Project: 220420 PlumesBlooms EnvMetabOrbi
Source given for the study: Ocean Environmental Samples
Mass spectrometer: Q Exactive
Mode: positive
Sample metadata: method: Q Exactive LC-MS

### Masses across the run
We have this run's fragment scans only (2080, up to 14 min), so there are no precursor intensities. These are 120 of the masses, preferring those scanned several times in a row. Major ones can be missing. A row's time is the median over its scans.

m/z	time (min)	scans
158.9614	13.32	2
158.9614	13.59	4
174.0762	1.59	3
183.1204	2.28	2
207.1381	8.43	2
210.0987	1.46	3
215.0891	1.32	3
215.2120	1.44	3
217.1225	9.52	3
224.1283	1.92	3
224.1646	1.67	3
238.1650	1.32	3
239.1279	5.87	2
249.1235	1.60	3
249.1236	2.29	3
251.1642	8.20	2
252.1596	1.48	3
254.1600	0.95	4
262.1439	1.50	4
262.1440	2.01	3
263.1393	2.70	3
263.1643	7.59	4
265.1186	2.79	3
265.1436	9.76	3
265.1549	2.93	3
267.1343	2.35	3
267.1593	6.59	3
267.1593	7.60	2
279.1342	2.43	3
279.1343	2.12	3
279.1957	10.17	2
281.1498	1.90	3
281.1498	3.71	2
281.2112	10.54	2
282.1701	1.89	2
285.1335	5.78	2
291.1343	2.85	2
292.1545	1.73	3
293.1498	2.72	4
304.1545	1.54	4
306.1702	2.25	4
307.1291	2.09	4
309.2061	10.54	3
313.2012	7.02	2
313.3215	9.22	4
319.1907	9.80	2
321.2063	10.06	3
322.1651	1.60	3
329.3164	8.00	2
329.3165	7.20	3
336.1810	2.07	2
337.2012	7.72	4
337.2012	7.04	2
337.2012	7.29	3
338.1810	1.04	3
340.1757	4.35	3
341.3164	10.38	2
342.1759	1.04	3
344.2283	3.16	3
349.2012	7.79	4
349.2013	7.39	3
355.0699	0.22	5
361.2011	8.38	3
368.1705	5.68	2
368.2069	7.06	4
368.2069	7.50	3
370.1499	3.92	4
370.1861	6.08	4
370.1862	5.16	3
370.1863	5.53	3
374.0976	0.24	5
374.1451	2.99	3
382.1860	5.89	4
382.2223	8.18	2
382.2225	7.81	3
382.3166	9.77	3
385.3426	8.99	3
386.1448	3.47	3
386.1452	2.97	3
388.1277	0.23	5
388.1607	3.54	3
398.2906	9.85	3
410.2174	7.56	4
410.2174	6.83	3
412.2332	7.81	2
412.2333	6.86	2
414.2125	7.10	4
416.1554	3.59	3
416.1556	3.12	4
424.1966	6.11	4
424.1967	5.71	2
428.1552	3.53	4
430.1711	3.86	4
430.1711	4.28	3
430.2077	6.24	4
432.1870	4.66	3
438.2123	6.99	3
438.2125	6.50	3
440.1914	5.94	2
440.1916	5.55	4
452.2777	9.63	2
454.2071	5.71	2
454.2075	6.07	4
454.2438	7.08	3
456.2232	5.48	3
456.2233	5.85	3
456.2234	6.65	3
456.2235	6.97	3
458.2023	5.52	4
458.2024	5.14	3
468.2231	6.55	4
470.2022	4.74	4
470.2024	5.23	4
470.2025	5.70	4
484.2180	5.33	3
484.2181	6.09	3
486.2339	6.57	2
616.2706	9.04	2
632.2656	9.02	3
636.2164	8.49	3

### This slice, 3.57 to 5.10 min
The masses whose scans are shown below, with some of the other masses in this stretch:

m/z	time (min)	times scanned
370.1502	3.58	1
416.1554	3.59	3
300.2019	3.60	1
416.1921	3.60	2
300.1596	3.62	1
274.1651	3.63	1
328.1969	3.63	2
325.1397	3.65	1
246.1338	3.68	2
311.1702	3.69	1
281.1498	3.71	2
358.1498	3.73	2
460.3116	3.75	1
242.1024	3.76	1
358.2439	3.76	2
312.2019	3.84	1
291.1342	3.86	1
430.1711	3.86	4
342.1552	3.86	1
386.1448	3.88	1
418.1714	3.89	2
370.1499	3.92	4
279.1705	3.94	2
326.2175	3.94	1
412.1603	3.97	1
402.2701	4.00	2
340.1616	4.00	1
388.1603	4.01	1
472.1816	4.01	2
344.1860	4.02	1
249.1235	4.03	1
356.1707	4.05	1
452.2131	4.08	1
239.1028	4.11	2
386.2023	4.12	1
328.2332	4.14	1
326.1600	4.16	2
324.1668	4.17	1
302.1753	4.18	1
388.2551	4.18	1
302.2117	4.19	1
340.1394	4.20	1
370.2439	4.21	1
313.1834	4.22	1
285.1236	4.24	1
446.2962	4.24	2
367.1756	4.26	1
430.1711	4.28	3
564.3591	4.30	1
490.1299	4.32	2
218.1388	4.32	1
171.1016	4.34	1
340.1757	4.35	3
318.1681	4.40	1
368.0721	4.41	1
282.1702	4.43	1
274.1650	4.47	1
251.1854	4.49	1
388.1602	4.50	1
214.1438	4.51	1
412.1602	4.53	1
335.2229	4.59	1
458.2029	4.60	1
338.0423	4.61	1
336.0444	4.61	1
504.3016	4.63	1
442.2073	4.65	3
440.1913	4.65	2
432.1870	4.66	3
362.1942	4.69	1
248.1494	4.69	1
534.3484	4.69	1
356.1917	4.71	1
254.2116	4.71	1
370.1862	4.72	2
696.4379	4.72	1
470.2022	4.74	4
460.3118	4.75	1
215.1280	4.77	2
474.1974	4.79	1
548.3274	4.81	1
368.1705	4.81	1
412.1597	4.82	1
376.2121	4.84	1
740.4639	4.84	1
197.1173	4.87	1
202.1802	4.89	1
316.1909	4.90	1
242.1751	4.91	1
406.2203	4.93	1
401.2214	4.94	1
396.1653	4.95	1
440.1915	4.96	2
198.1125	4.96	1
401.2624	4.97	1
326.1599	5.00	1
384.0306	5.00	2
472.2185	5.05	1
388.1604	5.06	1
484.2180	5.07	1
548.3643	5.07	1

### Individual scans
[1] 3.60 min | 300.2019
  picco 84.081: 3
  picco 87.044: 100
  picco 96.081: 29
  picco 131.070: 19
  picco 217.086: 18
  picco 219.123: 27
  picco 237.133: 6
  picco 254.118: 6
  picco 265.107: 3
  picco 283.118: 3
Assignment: Ion formula C12H30NO7+; adduct and structure open. Estimated probability 0.91.
Fragment ions: 237.133 = C10H21O6+; 219.123 = C10H19O5+; 131.070 = C6H11O3+; 87.044 = C4H7O2+

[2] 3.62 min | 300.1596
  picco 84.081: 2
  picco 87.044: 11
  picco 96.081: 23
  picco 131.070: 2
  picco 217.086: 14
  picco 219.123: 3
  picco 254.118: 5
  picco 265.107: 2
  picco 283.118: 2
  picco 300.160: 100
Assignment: Ion formula C18H22NO3+; adduct and structure open. Estimated probability 0.99.
Fragment ions: 300.160 = precursor; 254.118 = C16H16NO2+ (loss of C2H6O); 217.086 = C13H13O3+ (loss of C5H9N); 131.070 = C6H11O3+; 96.081 = C6H10N+; 87.044 = C4H7O2+; 84.081 = C5H10N+

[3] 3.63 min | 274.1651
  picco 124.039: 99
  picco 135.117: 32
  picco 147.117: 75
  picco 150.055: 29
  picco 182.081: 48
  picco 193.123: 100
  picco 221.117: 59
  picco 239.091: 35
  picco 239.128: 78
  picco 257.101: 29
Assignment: Best ion formula, uncertain: C13H24NO5+. Estimated probability 0.89.
Fragment ions: 239.128 = C13H19O4+ (loss of H2O + NH3); 221.117 = C13H17O3+ (loss of 2 H2O + NH3); 193.123 = C12H17O2+; 150.055 = C8H8NO2+; 147.117 = C11H15+; 135.117 = C10H15+

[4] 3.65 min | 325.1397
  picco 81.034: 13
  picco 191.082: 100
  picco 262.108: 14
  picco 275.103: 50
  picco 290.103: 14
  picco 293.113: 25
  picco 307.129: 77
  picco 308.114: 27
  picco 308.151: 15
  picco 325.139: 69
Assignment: [M+H]+ of C15H20N2O6; probably Quinoxalinedione + 2Methyl +, Cc1cc2[nH]c(=O)c(=O)n(CC(O)C(O)C(O)CO)c2cc1C or a near isomer. Estimated probability 0.75.
Possible structures for C15H20N2O6 [M+H]+ (probability): Quinoxalinedione + 2Methyl +, Cc1cc2[nH]c(=O)c(=O)n(CC(O)C(O)C(O)CO)c2cc1C (0.26); something else (0.74)
Fragment ions: 325.139 = precursor; 308.114 = C15H18NO6+ (loss of NH3); 307.129 = C15H19N2O5+ (loss of H2O); 293.113 = C14H17N2O5+ (loss of CH4O); 290.103 = C15H16NO5+ (loss of H2O + NH3); 275.103 = C14H15N2O4+; 262.108 = C14H16NO4+ (loss of CH5NO2); 191.082 = C10H11N2O2+; 81.034 = C5H5O+

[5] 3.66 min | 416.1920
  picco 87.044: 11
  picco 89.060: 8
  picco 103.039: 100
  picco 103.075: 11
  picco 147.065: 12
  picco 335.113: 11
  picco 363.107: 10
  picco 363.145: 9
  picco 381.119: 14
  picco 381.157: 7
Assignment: Best ion formula, uncertain: C19H30NO9+. Estimated probability 0.62.
Fragment ions: 335.113 = C17H19O7+; 147.065 = C6H11O4+; 103.075 = C5H11O2+; 103.039 = C4H7O3+; 89.060 = C4H9O2+; 87.044 = C4H7O2+

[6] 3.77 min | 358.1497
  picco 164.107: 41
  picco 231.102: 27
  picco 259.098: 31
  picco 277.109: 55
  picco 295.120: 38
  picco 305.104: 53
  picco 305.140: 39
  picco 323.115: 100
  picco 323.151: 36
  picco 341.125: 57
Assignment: Ion formula C16H24NO8+; adduct and structure open. A better scan would help confirm this.

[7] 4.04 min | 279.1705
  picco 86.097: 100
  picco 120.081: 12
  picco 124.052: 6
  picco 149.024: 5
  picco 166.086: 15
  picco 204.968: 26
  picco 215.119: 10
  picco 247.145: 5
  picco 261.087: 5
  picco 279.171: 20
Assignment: [M+H]+ of C15H22N2O3; a weak lead is H-Leu-Phe-OH, CC(C)CC(N)C(=O)NC(Cc1ccccc1)C(=O)O or something close to it. Estimated probability 0.56.
Possible structures for C15H22N2O3 [M+H]+ (probability): H-Leu-Phe-OH, CC(C)CC(N)C(=O)NC(Cc1ccccc1)C(=O)O (0.26); H-Ile-Phe, CCC(C)C(N)C(=O)NC(Cc1ccccc1)C(=O)O (0.07); something else (0.67)
Fragment ions: 279.171 = precursor; 247.145 = C14H19N2O2+ (loss of CH4O); 166.086 = C9H12NO2+; 149.024 = C8H5O3+; 120.081 = C8H10N+; 86.097 = C5H12N+

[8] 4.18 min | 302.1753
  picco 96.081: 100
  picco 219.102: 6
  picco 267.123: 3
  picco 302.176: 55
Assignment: Best ion formula, uncertain: C18H24NO3+. Estimated probability 0.90.
Fragment ions: 302.176 = precursor; 219.102 = C13H15O3+ (loss of C5H9N); 96.081 = C6H10N+

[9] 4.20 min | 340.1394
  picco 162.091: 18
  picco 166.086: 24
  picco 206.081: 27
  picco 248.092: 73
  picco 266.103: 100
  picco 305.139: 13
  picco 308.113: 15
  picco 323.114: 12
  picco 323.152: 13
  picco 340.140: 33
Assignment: Ion formula C16H22NO7+; adduct and structure open. Estimated probability 1.00.
Fragment ions: 340.140 = precursor; 308.113 = C15H18NO6+ (loss of CH4O); 266.103 = C13H16NO5+ (loss of C3H6O2); 248.092 = C13H14NO4+ (loss of C3H8O3); 206.081 = C11H12NO3+; 166.086 = C9H12NO2+; 162.091 = C10H12NO+

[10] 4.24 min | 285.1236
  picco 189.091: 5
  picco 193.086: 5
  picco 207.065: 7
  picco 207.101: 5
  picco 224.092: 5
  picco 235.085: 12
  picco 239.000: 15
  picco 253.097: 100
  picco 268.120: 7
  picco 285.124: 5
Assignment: Likely formula C16H16N2O3 ([M+H]+, ion C16H17N2O3+). Estimated probability 0.94.
Fragment ions: 285.124 = precursor; 253.097 = C15H13N2O2+ (loss of CH4O); 207.101 = C12H15O3+ (loss of C4H2N2); 193.086 = C11H13O3+ (loss of C5H4N2); 189.091 = C12H13O2+ (loss of C4H4N2O)

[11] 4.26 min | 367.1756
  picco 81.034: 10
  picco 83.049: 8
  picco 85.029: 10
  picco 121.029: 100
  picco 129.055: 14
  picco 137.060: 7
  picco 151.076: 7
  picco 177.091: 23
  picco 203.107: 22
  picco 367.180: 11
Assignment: Best ion formula, uncertain: C19H27O7+. Estimated probability 0.57.
Fragment ions: 203.107 = C13H15O2+; 177.091 = C11H13O2+; 151.076 = C9H11O2+; 137.060 = C8H9O2+; 129.055 = C6H9O3+; 121.029 = C7H5O2+; 85.029 = C4H5O2+; 83.049 = C5H7O+; 81.034 = C5H5O+

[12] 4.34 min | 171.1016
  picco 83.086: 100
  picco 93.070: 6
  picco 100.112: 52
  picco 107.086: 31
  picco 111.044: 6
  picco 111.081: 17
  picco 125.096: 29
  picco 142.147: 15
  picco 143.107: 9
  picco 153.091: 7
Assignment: Ion formula C9H15O3+; adduct and structure open. Estimated probability 1.00.
Fragment ions: 153.091 = C9H13O2+ (loss of H2O); 143.107 = C8H15O2+ (loss of CO); 125.096 = C8H13O+ (loss of CH2O2); 111.081 = C7H11O+ (loss of C2H4O2); 111.044 = C6H7O2+ (loss of C3H8O); 107.086 = C8H11+ (loss of CH2O2 + H2O); 93.070 = C7H9+ (loss of C2H6O3); 83.086 = C6H11+ (loss of C3H4O3)

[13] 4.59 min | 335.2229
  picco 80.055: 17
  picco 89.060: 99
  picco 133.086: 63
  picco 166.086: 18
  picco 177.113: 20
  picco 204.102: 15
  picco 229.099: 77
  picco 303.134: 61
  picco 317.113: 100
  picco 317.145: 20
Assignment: Best ion formula, uncertain: C20H31O4+. A better scan would help confirm this.

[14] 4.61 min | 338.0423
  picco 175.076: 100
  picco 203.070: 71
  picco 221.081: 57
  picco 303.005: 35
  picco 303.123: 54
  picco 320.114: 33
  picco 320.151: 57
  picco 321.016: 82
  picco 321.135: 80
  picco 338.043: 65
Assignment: Best ion formula, uncertain: C12H19BrNO5+. The selected precursor is its M+2 isotope peak.

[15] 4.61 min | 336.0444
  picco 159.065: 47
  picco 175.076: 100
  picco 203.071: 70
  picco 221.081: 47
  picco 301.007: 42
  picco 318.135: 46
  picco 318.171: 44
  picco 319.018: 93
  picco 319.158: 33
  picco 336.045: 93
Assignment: Likely formula C12H15BrO5 ([M+NH4]+, ion C12H19BrNO5+). Estimated probability 0.93.
Fragment ions: 336.045 = precursor; 319.018 = C12H16BrO5+ (loss of NH3); 301.007 = C12H14BrO4+ (loss of H2O + NH3); 175.076 = C11H11O2+; 159.065 = C7H11O4+

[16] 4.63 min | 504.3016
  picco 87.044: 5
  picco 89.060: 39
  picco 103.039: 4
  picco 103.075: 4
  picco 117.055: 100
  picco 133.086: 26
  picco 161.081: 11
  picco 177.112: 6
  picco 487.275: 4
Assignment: Likely COC(=O)COCCOCCOCCOCCOCCOCCOCCOCCOCCO (C21H42O12, [M+NH4]+). Estimated probability 0.78. Likely class: Carboxylic acids and derivatives.
Possible structures for C21H42O12 [M+NH4]+ (probability): COC(=O)COCCOCCOCCOCCOCCOCCOCCOCCOCCO (0.78); something else (0.22)
Fragment ions: 487.275 = C21H43O12+ (loss of NH3); 177.112 = C8H17O4+ (*CCOCCOCCOCCO); 161.081 = C7H13O4+; 133.086 = C6H13O3+ (*CCOCCOCCO); 117.055 = C5H9O3+; 89.060 = C4H9O2+ (*CCOCCO); 87.044 = C4H7O2+

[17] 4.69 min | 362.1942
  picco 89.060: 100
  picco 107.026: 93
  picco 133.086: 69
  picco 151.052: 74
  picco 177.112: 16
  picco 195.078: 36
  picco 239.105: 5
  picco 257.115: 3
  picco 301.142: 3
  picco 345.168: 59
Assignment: [M+NH4]+ of C14H29ClO7; best candidate, uncertain: OCCOCCOCCOCCOCCOCCOCCCl. Estimated probability 0.63. Likely class: Organooxygen compounds.
Possible structures for C14H29ClO7 [M+NH4]+ (probability): OCCOCCOCCOCCOCCOCCOCCCl (0.63); something else (0.37)
Fragment ions: 345.168 = C14H30ClO7+ (loss of NH3); 195.078 = C8H16ClO3+; 177.112 = C8H17O4+; 151.052 = C6H12ClO2+; 133.086 = C6H13O3+; 107.026 = C4H8ClO+; 89.060 = C4H9O2+

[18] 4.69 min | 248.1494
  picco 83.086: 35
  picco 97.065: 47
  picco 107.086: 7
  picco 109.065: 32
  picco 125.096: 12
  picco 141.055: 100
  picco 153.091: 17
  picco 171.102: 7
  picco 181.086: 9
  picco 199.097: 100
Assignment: Likely formula C11H18O5 ([M+NH4]+, ion C11H22NO5+). Estimated probability 0.99.
Fragment ions: 199.097 = C10H15O4+; 181.086 = C10H13O3+; 171.102 = C9H15O3+ (loss of C2H7NO2); 153.091 = C9H13O2+; 125.096 = C8H13O+; 109.065 = C7H9O+; 107.086 = C8H11+; 97.065 = C6H9O+; 83.086 = C6H11+

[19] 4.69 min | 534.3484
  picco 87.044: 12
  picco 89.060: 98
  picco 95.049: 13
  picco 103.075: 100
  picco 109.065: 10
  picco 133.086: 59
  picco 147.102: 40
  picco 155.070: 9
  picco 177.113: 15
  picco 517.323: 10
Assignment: Likely COCCOCCOCCOCCOCCOCCOCCOCCOCCOCCOCCO (C23H48O12, [M+NH4]+). Estimated probability 0.73. Likely class: Organooxygen compounds.
Possible structures for C23H48O12 [M+NH4]+ (probability): COCCOCCOCCOCCOCCOCCOCCOCCOCCOCCOCCO (0.73); something else (0.27)
Fragment ions: 517.323 = C23H49O12+ (loss of NH3); 177.113 = C8H17O4+; 155.070 = C8H11O3+; 147.102 = C7H15O3+ (*CCOCCOCCOC); 133.086 = C6H13O3+; 109.065 = C7H9O+; 103.075 = C5H11O2+ (*CCOCCOC); 95.049 = C6H7O+; 89.060 = C4H9O2+; 87.044 = C4H7O2+

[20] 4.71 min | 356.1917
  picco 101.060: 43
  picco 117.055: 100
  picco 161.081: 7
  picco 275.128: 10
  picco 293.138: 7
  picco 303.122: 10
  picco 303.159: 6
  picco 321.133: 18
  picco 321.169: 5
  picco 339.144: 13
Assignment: [M+NH4]+ of C14H26O9; a weak lead is COC(=O)COCCOCCOCCOCCOCC(=O)OC or something close to it. Estimated probability 0.51.
Possible structures for C14H26O9 [M+NH4]+ (probability): COC(=O)COCCOCCOCCOCCOCC(=O)OC (0.08); O=C(O)CCOCCOCCOCCOCCOCCC(=O)O (0.05); something else (0.87)
Fragment ions: 161.081 = C7H13O4+; 117.055 = C5H9O3+; 101.060 = C5H9O2+

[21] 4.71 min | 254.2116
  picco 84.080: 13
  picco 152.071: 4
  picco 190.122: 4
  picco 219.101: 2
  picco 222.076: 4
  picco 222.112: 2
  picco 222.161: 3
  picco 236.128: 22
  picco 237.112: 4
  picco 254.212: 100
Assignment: Unassigned.

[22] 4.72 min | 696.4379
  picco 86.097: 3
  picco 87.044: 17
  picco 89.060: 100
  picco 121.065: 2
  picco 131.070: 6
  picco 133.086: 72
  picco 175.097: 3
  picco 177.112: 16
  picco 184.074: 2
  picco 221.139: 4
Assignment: Likely HO-PEG15-OH, OCCOCCOCCOCCOCCOCCOCCOCCOCCOCCOCCOCCOCCOCCOCCO (C30H62O16, [M+NH4]+). Estimated probability 0.89. Likely class: Organooxygen compounds.
Possible structures for C30H62O16 [M+NH4]+ (probability): HO-PEG15-OH, OCCOCCOCCOCCOCCOCCOCCOCCOCCOCCOCCOCCOCCOCCOCCO (0.89); something else (0.11)
Fragment ions: 177.112 = C8H17O4+ (*CCOCCOCCOCCO); 133.086 = C6H13O3+ (*CCOCCOCCO); 131.070 = C6H11O3+; 89.060 = C4H9O2+ (*CCOCCO); 87.044 = C4H7O2+

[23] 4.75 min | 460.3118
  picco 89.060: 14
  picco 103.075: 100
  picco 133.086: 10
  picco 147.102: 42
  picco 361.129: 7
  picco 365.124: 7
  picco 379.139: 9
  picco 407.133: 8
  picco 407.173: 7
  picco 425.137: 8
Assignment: [M+NH4]+ of C20H42O10; a weak lead is COCCOCCOCCOCCOCCOCCOCCOCCOCCOC or something close to it. Estimated probability 0.51. Likely class: Organooxygen compounds.
Possible structures for C20H42O10 [M+NH4]+ (probability): COCCOCCOCCOCCOCCOCCOCCOCCOCCOC (0.27); something else (0.73)
Fragment ions: 147.102 = C7H15O3+; 133.086 = C6H13O3+; 103.075 = C5H11O2+; 89.060 = C4H9O2+

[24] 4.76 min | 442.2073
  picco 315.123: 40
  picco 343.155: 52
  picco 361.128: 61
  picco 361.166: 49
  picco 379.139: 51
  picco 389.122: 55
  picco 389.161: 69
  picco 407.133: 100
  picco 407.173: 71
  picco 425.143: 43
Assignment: Likely formula C21H28O9 ([M+NH4]+, ion C21H32NO9+). Estimated probability 0.92.
Fragment ions: 389.161 = C21H25O7+ (loss of 2 H2O + NH3); 379.139 = C19H23O8+; 361.166 = C20H25O6+; 361.128 = C19H21O7+; 343.155 = C20H23O5+; 315.123 = C18H19O5+

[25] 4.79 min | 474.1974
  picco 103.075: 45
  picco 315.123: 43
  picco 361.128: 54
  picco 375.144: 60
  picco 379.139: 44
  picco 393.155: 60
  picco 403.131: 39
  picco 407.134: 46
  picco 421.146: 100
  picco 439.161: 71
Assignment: Likely formula C21H28O11 ([M+NH4]+, ion C21H32NO11+). Estimated probability 0.87.
Fragment ions: 439.161 = C21H27O10+ (loss of H2O + NH3); 407.134 = C20H23O9+; 393.155 = C20H25O8+; 379.139 = C19H23O8+; 375.144 = C20H23O7+; 361.128 = C19H21O7+; 315.123 = C18H19O5+; 103.075 = C5H11O2+

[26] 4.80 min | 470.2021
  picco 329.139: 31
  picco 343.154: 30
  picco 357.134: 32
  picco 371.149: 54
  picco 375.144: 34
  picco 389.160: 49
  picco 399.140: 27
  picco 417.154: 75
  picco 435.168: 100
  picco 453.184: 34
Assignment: Ion formula C22H32NO10+; adduct and structure open. Estimated probability 0.99.
Fragment ions: 417.154 = C22H25O8+ (loss of 2 H2O + NH3); 389.160 = C21H25O7+; 375.144 = C20H23O7+; 371.149 = C21H23O6+; 357.134 = C20H21O6+; 343.154 = C20H23O5+; 329.139 = C19H21O5+

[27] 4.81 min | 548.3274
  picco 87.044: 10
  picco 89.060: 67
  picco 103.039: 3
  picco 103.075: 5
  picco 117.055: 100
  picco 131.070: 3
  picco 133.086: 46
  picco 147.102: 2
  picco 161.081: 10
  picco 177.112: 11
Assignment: Likely COC(=O)COCCOCCOCCOCCOCCOCCOCCOCCOCCOCCO (C23H46O13, [M+NH4]+). Estimated probability 0.73. Likely class: Carboxylic acids and derivatives.
Possible structures for C23H46O13 [M+NH4]+ (probability): COC(=O)COCCOCCOCCOCCOCCOCCOCCOCCOCCOCCO (0.73); O=C(O)CCOCCOCCOCCOCCOCCOCCOCCOCCOCCOCCO (0.04); something else (0.23)
Fragment ions: 177.112 = C8H17O4+ (*CCOCCOCCOCCO); 161.081 = C7H13O4+; 133.086 = C6H13O3+ (*CCOCCOCCO); 117.055 = C5H9O3+; 103.075 = C5H11O2+; 89.060 = C4H9O2+ (*CCOCCO); 87.044 = C4H7O2+

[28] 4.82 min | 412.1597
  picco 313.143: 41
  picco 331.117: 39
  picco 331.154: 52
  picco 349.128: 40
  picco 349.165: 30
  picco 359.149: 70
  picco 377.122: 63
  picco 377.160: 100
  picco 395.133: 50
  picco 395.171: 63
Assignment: Likely formula C19H22O9 ([M+NH4]+, ion C19H26NO9+).

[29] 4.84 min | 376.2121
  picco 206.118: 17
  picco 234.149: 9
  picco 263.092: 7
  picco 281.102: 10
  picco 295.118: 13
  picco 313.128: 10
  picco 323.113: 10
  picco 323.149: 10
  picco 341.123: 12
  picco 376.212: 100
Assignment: Likely formula C21H29NO5 ([M+H]+, ion C21H30NO5+). A better scan would help confirm this. Estimated probability 0.71.
Fragment ions: 376.212 = precursor; 263.092 = C14H15O5+; 234.149 = C14H20NO2+; 206.118 = C12H16NO2+

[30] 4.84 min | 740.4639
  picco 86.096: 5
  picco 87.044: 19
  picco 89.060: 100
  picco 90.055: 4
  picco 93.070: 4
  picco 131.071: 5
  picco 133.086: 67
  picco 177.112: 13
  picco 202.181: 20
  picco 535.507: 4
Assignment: Ion formula C32H70NO17+; adduct and structure open. Estimated probability 0.91. Likely class: Organooxygen compounds.
Fragment ions: 202.181 = C11H24NO2+; 177.112 = C8H17O4+; 133.086 = C6H13O3+; 131.071 = C6H11O3+; 93.070 = C7H9+; 89.060 = C4H9O2+; 87.044 = C4H7O2+

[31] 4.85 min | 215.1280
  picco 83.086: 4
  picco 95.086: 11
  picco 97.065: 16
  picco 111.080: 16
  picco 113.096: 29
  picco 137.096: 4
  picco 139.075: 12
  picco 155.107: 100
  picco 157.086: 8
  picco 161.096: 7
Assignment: [M+H]+ of C11H18O4; best candidate, uncertain: 8,10-dioxoundecanoic acid, CC(=O)CC(=O)CCCCCCC(=O)O. Estimated probability 0.60.
Possible structures for C11H18O4 [M+H]+ (probability): 8,10-dioxoundecanoic acid, CC(=O)CC(=O)CCCCCCC(=O)O (0.60); 6,8-dioxononyl acetate, CC(=O)CC(=O)CCCCCOC(C)=O (0.03); something else (0.37)
Fragment ions: 161.096 = C11H13O+ (loss of 3 H2O); 157.086 = C8H13O3+ (loss of C3H6O); 155.107 = C9H15O2+ (loss of C2H4O2); 139.075 = C8H11O2+ (loss of C3H8O2); 137.096 = C9H13O+ (loss of C2H6O3); 113.096 = C7H13O+; 111.080 = C7H11O+; 97.065 = C6H9O+; 95.086 = C7H11+; 83.086 = C6H11+

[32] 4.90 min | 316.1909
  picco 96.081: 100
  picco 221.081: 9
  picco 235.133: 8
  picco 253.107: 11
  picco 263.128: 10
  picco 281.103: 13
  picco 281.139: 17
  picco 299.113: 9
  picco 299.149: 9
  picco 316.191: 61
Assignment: Best ion formula, uncertain: C19H26NO3+. Estimated probability 0.63.
Fragment ions: 316.191 = precursor; 235.133 = C14H19O3+ (loss of C5H7N); 96.081 = C6H10N+

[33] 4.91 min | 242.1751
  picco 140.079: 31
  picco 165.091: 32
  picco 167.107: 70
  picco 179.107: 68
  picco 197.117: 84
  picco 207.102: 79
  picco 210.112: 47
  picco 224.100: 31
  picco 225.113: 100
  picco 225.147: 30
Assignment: Best ion formula, uncertain: C13H24NO3+. Estimated probability 0.88.
Fragment ions: 197.117 = C11H17O3+ (loss of C2H7N); 179.107 = C11H15O2+; 167.107 = C10H15O2+ (loss of C3H9NO); 165.091 = C10H13O2+

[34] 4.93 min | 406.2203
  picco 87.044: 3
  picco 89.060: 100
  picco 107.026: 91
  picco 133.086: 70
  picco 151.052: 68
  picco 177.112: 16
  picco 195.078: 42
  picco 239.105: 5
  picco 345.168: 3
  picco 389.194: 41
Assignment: [M+NH4]+ of C16H33ClO8; best candidate, uncertain: OCCOCCOCCOCCOCCOCCOCCOCCCl. Estimated probability 0.68.
Possible structures for C16H33ClO8 [M+NH4]+ (probability): OCCOCCOCCOCCOCCOCCOCCOCCCl (0.68); something else (0.32)
Fragment ions: 389.194 = C16H34ClO8+ (loss of NH3); 195.078 = C8H16ClO3+; 177.112 = C8H17O4+; 151.052 = C6H12ClO2+; 133.086 = C6H13O3+; 107.026 = C4H8ClO+; 89.060 = C4H9O2+

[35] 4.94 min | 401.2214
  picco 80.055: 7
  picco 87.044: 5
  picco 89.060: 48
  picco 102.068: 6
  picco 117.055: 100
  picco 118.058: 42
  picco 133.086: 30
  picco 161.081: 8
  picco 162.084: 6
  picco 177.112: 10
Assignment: Best ion formula, uncertain: C16H34NO10+. The selected precursor is its M+1 isotope peak. Estimated probability 0.64.

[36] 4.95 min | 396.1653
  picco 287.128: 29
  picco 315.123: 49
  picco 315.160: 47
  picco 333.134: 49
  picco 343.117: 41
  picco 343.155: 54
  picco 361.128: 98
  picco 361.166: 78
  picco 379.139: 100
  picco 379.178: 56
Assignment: Likely formula C19H22O8 ([M+NH4]+, ion C19H26NO8+). Estimated probability 0.89.
Fragment ions: 379.139 = C19H23O8+ (loss of NH3); 361.128 = C19H21O7+ (loss of H2O + NH3); 343.117 = C19H19O6+ (loss of 2 H2O + NH3); 333.134 = C18H21O6+ (loss of CH5NO2); 315.123 = C18H19O5+; 287.128 = C17H19O4+

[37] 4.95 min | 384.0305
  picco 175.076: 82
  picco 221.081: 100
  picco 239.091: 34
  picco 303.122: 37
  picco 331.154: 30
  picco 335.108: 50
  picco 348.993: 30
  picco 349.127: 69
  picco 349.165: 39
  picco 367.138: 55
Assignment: Neutral losses: H2O + NH3 to 348.993.

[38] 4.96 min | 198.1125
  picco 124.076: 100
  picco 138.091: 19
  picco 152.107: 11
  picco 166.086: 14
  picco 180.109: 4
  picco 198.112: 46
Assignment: Likely formula C10H15NO3 ([M+H]+, ion C10H16NO3+). Estimated probability 0.73.
Fragment ions: 198.112 = precursor; 166.086 = C9H12NO2+ (loss of CH4O); 152.107 = C9H14NO+ (loss of CH2O2); 138.091 = C8H12NO+ (loss of C2H4O2); 124.076 = C7H10NO+ (loss of C3H6O2)

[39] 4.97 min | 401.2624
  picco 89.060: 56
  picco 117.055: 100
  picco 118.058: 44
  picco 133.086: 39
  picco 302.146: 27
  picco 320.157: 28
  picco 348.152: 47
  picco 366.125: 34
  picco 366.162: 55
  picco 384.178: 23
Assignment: Low-mass fragments fit 133.086 C6H13O3+, 117.055 C5H9O3+, 89.060 C4H9O2+.

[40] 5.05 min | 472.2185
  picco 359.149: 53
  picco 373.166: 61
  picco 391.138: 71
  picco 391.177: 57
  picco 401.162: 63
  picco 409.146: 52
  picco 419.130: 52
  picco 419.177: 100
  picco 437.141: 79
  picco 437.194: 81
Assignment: Ion formula C22H34NO10+; adduct and structure open. Estimated probability 0.93.
Fragment ions: 391.177 = C21H27O7+; 391.138 = C20H23O8+; 373.166 = C21H25O6+; 359.149 = C20H23O6+

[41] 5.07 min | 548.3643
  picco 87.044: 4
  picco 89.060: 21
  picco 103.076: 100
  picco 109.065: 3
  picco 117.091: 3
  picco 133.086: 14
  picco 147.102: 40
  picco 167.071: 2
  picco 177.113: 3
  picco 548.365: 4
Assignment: [M+NH4]+ of C24H50O12; best candidate, uncertain: COCCOCCOCCOCCOCCOCCOCCOCCOCCOCCOCCOC. Estimated probability 0.54. Likely class: Organooxygen compounds.
Possible structures for C24H50O12 [M+NH4]+ (probability): COCCOCCOCCOCCOCCOCCOCCOCCOCCOCCOCCOC (0.54); something else (0.46)
Fragment ions: 548.365 = precursor; 147.102 = C7H15O3+; 133.086 = C6H13O3+; 103.076 = C5H11O2+; 89.060 = C4H9O2+

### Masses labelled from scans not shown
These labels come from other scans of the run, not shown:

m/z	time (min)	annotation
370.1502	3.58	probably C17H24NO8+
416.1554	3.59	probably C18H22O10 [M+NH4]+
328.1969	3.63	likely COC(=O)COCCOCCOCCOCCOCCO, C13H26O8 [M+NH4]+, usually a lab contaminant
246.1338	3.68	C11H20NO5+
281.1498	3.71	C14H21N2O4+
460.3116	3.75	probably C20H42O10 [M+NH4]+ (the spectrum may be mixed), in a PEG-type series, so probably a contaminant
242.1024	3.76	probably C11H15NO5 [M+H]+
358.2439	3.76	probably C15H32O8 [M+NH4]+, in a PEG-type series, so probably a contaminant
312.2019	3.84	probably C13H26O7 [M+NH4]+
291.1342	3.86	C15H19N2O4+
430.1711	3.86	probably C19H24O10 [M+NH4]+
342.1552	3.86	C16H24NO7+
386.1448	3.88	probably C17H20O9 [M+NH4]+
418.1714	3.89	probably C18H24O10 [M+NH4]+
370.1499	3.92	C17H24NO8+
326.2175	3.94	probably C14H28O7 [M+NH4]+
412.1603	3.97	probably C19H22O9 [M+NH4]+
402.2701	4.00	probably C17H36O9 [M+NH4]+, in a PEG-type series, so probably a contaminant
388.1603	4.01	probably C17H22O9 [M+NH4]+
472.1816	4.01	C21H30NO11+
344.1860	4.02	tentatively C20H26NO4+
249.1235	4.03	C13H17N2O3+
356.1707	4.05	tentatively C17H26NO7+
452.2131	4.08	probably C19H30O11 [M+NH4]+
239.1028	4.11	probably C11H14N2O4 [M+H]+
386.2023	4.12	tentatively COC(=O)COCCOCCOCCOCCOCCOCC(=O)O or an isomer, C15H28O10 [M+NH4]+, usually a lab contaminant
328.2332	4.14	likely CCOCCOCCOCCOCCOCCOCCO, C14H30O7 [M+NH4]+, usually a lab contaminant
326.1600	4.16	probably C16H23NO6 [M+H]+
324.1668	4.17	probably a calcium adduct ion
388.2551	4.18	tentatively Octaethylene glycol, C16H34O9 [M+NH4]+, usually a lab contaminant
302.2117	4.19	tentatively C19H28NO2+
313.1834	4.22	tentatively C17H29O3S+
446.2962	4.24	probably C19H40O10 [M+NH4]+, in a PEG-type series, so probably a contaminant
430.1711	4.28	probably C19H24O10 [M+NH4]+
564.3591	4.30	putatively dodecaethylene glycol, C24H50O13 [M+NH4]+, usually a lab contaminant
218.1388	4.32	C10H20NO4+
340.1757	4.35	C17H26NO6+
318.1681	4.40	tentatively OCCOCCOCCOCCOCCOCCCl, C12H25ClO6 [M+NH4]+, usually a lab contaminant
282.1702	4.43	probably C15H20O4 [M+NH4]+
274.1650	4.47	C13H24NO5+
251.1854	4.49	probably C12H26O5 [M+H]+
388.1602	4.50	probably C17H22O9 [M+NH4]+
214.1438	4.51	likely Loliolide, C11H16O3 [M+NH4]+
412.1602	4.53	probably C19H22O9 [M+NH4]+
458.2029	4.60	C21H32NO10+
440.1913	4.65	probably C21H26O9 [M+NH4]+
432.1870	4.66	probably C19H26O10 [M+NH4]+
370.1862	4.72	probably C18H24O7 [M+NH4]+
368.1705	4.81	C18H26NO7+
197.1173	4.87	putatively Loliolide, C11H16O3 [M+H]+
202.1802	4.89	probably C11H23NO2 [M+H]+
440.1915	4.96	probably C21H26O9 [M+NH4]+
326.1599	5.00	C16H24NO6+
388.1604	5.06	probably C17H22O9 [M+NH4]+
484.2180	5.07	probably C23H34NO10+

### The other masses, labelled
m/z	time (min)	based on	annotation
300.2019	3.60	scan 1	C12H30NO7+
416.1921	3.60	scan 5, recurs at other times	tentatively C19H30NO9+ (perhaps background, or a peak's tail)
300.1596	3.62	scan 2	C18H22NO3+
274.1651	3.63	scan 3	tentatively C13H24NO5+
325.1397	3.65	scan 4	likely Quinoxalinedione + 2Methyl + or an isomer, C15H20N2O6 [M+H]+
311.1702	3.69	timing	probably [M+H]+ of the molecule that gives 328.1969 (likely COC(=O)COCCOCCOCCOCCOCCO), usually a lab contaminant
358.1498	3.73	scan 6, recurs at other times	probably C16H24NO8+ (perhaps background, or a peak's tail)
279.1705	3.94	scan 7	tentatively H-Leu-Phe-OH or an isomer, C15H22N2O3 [M+H]+
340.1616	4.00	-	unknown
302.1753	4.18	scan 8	tentatively C18H24NO3+
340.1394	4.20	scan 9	C16H22NO7+
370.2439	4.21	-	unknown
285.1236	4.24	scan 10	probably C16H16N2O3 [M+H]+
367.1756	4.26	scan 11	tentatively C19H27O7+
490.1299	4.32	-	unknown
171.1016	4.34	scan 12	C9H15O3+
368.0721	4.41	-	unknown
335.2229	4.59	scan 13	tentatively C20H31O4+
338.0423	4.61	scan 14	perhaps an isotope peak of C12H19BrNO5+
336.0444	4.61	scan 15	probably C12H15BrO5 [M+NH4]+
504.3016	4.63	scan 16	likely COC(=O)COCCOCCOCCOCCOCCOCCOCCOCCOCCO, C21H42O12 [M+NH4]+, usually a lab contaminant
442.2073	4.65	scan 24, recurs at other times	probably C21H28O9 [M+NH4]+ (perhaps background, or a peak's tail)
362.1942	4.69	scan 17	tentatively OCCOCCOCCOCCOCCOCCOCCCl, C14H29ClO7 [M+NH4]+, usually a lab contaminant
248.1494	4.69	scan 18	probably C11H18O5 [M+NH4]+
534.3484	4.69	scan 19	likely COCCOCCOCCOCCOCCOCCOCCOCCOCCOCCOCCO, C23H48O12 [M+NH4]+, usually a lab contaminant
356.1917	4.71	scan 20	tentatively COC(=O)COCCOCCOCCOCCOCC(=O)OC or an isomer, C14H26O9 [M+NH4]+, usually a lab contaminant
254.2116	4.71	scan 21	unknown
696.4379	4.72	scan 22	likely HO-PEG15-OH, C30H62O16 [M+NH4]+, usually a lab contaminant
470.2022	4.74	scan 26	C22H32NO10+
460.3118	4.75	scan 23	tentatively COCCOCCOCCOCCOCCOCCOCCOCCOCCOC or an isomer, C20H42O10 [M+NH4]+, usually a lab contaminant
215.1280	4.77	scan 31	tentatively 8,10-dioxoundecanoic acid, C11H18O4 [M+H]+
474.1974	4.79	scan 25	probably C21H28O11 [M+NH4]+
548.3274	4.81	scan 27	likely COC(=O)COCCOCCOCCOCCOCCOCCOCCOCCOCCOCCO, C23H46O13 [M+NH4]+, usually a lab contaminant
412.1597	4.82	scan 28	probably C19H22O9 [M+NH4]+
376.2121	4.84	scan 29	probably C21H29NO5 [M+H]+
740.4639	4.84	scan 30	C32H70NO17+, in a PEG-type series, so probably a contaminant
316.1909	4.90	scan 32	tentatively C19H26NO3+
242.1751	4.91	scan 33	tentatively C13H24NO3+
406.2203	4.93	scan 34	tentatively OCCOCCOCCOCCOCCOCCOCCOCCCl, C16H33ClO8 [M+NH4]+, usually a lab contaminant
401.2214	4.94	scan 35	perhaps an isotope peak of C16H34NO10+
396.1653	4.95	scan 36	probably C19H22O8 [M+NH4]+
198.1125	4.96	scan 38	probably C10H15NO3 [M+H]+
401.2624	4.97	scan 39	unknown
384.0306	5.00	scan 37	unknown
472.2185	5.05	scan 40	C22H34NO10+
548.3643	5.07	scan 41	tentatively COCCOCCOCCOCCOCCOCCOCCOCCOCCOCCOCCOC, C24H50O12 [M+NH4]+, usually a lab contaminant

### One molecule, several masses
- At 3.63 min, 2 masses probably come from one molecule, likely COC(=O)COCCOCCOCCOCCOCCO (C13H26O8), usually a lab contaminant: 328.1969 [M+NH4]+ and 311.1702 [M+H]+.